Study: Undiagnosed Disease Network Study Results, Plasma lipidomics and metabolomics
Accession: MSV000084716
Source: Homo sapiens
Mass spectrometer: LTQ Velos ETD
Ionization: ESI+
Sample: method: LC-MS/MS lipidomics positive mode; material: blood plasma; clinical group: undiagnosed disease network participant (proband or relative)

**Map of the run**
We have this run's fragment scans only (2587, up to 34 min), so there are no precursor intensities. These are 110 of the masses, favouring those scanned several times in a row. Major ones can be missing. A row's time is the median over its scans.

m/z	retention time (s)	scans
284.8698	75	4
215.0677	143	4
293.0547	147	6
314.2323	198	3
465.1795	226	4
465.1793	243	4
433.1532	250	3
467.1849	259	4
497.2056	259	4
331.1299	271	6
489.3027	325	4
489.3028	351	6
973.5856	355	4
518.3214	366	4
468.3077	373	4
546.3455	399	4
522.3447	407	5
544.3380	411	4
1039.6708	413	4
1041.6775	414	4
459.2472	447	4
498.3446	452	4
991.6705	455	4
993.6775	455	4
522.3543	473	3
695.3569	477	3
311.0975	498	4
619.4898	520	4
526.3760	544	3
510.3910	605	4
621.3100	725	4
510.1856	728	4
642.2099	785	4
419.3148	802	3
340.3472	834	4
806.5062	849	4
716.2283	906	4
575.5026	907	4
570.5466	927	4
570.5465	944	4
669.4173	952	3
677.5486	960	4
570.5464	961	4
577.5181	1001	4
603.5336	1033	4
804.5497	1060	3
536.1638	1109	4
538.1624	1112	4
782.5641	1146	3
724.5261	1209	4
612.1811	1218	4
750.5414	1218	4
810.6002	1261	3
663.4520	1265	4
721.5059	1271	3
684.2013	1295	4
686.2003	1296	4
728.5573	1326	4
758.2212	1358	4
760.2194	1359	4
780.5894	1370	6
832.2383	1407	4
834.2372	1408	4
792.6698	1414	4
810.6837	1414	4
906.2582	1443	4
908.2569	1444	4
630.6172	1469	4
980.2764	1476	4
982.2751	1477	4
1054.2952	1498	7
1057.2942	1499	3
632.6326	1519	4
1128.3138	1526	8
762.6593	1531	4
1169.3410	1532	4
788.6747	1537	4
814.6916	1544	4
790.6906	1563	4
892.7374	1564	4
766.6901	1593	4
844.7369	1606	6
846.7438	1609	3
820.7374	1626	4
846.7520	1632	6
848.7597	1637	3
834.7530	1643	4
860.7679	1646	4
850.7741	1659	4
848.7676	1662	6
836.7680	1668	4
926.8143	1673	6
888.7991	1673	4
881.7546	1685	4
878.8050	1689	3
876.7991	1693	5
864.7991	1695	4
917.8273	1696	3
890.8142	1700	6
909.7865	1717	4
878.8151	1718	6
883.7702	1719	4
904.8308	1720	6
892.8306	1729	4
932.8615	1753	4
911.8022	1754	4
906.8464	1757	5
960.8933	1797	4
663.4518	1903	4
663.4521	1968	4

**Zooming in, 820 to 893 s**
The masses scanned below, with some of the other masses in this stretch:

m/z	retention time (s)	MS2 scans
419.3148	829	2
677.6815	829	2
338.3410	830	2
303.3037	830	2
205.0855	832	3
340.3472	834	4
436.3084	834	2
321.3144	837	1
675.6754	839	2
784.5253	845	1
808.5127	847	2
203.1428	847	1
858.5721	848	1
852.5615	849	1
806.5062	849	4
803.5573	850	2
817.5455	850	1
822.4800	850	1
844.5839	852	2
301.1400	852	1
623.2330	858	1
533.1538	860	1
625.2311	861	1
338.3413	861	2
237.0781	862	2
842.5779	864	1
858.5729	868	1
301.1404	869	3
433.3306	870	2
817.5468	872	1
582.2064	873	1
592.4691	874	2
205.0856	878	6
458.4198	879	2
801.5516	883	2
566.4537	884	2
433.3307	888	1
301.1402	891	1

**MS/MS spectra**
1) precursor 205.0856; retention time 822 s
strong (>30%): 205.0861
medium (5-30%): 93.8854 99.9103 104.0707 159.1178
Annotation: Tentative composition C12H13O3+. A better scan would help confirm this.

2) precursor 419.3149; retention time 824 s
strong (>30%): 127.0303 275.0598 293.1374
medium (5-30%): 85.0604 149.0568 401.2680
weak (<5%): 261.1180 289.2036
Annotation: The ion is C26H43O4+. A better scan would help confirm this. Much of the strong signal is not assigned to this ion.

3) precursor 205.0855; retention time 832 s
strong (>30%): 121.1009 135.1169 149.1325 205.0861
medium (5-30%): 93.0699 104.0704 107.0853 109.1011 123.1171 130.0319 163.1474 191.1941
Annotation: Tentative composition C12H13O3+. A better scan would help confirm this.

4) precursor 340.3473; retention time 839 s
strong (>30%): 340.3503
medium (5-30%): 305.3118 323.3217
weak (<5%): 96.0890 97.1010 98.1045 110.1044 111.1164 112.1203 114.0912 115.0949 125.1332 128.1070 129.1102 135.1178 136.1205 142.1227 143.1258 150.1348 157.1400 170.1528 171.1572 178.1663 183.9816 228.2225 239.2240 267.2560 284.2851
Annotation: Precursor loses NH3 to 323.3217, H2O + NH3 to 305.3118. Low-mass fragments fit 128.1070 C7H14NO+, 114.0912 C6H12NO+, 111.1164 C8H15+, 97.1010 C7H13+. Formula: undetermined. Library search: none.

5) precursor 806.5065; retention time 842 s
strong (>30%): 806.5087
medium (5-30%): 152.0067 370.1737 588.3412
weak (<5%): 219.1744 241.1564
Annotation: Tentatively CC(C)Cc1cc(Cn2c(=O)n(Cc3cc(CC(C)C)c(O)c(C(C)(C)C)c3)c(=O)n(Cc3cc(CC(C)C)c(O)c(C(C)(C)C)c3)c2=O)cc(C(C)(C)C)c1O or a related isomer (C48H69N3O6, [M+Na]+). Class: Benzene and substituted derivatives.
Assigned peaks: m/z 152.0067 C3H3N3NaO3+; m/z 219.1744 C15H23O+; m/z 241.1564 C15H22NaO+; m/z 370.1737 C18H25N3NaO4+; m/z 806.5087 C48H69N3NaO6+ precursor

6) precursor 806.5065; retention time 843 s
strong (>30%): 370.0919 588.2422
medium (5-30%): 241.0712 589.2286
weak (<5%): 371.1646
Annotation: Tentative composition C48H69N3NaO6+. A better scan would help confirm this.

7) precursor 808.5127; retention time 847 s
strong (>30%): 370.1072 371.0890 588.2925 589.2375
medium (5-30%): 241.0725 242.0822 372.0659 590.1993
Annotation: Tentative composition C48H69N3NaO6+. What was isolated is the M+2 isotope of that ion.

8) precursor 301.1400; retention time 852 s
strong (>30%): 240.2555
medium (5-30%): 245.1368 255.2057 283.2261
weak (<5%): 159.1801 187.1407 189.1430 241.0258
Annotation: The ion is C16H22NaO4+. This ion alone may not settle the call.

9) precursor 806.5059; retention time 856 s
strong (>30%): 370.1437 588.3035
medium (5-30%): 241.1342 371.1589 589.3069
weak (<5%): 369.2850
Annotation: Likely formula C48H69N3O6 ([M+Na]+, ion C48H69N3NaO6+). A better scan would help confirm this.
Assigned peaks: m/z 241.1342 C15H17N2O+; m/z 370.1437 C24H20NO3+; m/z 588.3035 C32H43N3NaO6+

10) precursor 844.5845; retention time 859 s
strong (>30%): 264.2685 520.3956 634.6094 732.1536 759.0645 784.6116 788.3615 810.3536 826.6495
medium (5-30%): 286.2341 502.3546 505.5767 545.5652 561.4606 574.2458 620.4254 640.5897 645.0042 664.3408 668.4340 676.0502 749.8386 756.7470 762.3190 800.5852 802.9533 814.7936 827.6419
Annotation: Tentative composition C49H83NO8P+. A better scan would help confirm this. Much of the strong signal is not assigned to this ion.

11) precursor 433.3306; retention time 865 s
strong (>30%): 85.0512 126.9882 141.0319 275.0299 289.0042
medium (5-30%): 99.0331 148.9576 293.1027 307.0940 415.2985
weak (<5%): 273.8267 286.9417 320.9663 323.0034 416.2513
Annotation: Tentative composition C27H45O4+. A better scan would help confirm this. Much of the strong signal is not assigned to this ion.

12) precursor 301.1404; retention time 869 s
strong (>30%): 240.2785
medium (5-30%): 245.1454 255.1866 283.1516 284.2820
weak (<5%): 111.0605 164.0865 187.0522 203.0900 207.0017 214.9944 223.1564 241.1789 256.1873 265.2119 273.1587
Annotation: Tentative composition C16H22NaO4+. A better scan would help confirm this.

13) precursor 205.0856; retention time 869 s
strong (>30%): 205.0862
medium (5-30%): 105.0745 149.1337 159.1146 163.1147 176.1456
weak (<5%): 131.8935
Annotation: Tentative composition C12H13O3+. A better scan would help confirm this.

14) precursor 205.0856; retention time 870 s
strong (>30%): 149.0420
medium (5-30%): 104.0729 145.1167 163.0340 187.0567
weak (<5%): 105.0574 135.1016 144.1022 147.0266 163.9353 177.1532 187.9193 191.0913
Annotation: Tentative composition C12H13O3+. A better scan would help confirm this. Much of the strong signal is not assigned to this ion.

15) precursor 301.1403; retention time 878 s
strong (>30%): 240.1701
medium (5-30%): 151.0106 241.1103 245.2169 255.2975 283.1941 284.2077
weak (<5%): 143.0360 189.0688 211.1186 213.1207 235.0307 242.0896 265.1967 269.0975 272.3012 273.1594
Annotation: Tentative composition C16H22NaO4+. A better scan would help confirm this.

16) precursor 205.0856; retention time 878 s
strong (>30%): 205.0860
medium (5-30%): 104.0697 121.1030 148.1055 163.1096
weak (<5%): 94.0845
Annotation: Tentative composition C12H13O3+. A better scan would help confirm this.

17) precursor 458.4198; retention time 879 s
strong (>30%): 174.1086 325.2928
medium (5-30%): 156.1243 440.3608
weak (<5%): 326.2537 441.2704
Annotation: The ion is C27H56NO4+. A better scan would help confirm this. Much of the strong signal is not assigned to this ion.

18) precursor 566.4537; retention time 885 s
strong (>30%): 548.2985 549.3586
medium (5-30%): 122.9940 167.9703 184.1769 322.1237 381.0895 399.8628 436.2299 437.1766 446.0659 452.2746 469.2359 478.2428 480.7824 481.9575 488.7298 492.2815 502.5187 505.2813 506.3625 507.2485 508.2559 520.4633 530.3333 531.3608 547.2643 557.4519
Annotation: The ion is C30H65NO6P+. A better scan would help confirm this. Much of the strong signal is not assigned to this ion.

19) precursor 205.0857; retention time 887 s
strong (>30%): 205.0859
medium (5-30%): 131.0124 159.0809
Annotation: Tentative composition C12H13O3+. A better scan would help confirm this.
Assigned peaks: m/z 159.0809 C11H11O+ loss of CH2O2; m/z 205.0859 C12H13O3+ precursor

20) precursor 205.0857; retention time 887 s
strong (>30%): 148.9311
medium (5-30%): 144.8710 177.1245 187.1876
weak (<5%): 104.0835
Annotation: Tentative composition C12H13O3+. A better scan would help confirm this. Much of the strong signal is not assigned to this ion.

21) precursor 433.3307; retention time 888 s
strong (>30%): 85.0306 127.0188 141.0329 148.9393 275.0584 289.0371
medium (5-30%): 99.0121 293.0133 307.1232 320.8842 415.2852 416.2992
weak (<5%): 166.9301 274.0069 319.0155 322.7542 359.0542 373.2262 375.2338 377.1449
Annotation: Tentative composition C27H45O4+. A better scan would help confirm this. Much of the strong signal is not assigned to this ion.

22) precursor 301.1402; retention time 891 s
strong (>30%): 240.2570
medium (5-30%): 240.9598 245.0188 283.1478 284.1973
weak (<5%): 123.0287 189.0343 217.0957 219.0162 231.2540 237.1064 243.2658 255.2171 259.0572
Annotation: Tentative composition C16H22NaO4+. A better scan would help confirm this.

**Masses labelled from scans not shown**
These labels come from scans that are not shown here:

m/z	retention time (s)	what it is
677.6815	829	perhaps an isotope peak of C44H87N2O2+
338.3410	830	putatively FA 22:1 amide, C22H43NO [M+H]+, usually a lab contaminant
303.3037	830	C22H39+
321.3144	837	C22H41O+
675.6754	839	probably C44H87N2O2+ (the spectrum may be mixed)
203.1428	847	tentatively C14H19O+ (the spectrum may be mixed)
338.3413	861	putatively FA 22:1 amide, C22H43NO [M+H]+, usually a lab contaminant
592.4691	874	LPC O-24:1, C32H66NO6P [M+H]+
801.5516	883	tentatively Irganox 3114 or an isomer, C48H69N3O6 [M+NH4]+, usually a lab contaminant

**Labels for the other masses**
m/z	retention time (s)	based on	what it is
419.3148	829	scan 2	probably C26H43O4+ (the spectrum may be mixed)
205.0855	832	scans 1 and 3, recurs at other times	tentatively C12H13O3+ (perhaps background, or a peak's tail)
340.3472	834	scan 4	unlabelled
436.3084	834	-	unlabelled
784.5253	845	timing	probably [M+H]+ of the molecule that gives 806.5062 (C48H69N3O6), usually a lab contaminant
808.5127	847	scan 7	perhaps an isotope peak of C48H69N3NaO6+
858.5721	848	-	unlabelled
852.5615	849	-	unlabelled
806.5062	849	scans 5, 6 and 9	tentatively CC(C)Cc1cc(Cn2c(=O)n(Cc3cc(CC(C)C)c(O)c(C(C)(C)C)c3)c(=O)n(Cc3cc(CC(C)C)c(O)c(C(C)(C)C)c3)c2=O)cc(C(C)(C)C)c1O or an isomer, C48H69N3O6 [M+Na]+, usually a lab contaminant
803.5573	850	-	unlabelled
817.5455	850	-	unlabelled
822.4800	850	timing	probably [M+K]+ of the molecule that gives 806.5062 (C48H69N3O6), usually a lab contaminant
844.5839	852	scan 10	tentatively C49H83NO8P+ (the spectrum may be mixed)
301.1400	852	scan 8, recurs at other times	probably C16H22NaO4+ (perhaps background, or a peak's tail)
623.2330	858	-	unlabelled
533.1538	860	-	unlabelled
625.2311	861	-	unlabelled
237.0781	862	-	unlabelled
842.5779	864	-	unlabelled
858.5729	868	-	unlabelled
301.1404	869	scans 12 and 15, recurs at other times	tentatively C16H22NaO4+ (perhaps background, or a peak's tail)
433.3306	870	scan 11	tentatively C27H45O4+ (the spectrum may be mixed)
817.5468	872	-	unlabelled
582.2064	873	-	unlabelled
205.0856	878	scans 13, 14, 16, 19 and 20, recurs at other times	tentatively C12H13O3+ (perhaps background, or a peak's tail)
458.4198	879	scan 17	probably C27H56NO4+ (the spectrum may be mixed)
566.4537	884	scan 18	probably C30H65NO6P+ (the spectrum may be mixed)
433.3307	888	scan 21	tentatively C27H45O4+ (the spectrum may be mixed)
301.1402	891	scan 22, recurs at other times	tentatively C16H22NaO4+ (perhaps background, or a peak's tail)

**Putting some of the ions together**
- At 849 s, 3 masses probably come from one molecule, tentatively CC(C)Cc1cc(Cn2c(=O)n(Cc3cc(CC(C)C)c(O)c(C(C)(C)C)c3)c(=O)n(Cc3cc(CC(C)C)c(O)c(C(C)(C)C)c3)c2=O)cc(C(C)(C)C)c1O or an isomer (C48H69N3O6), usually a lab contaminant: 806.5062 [M+Na]+, 784.5253 [M+H]+ and 822.4800 [M+K]+.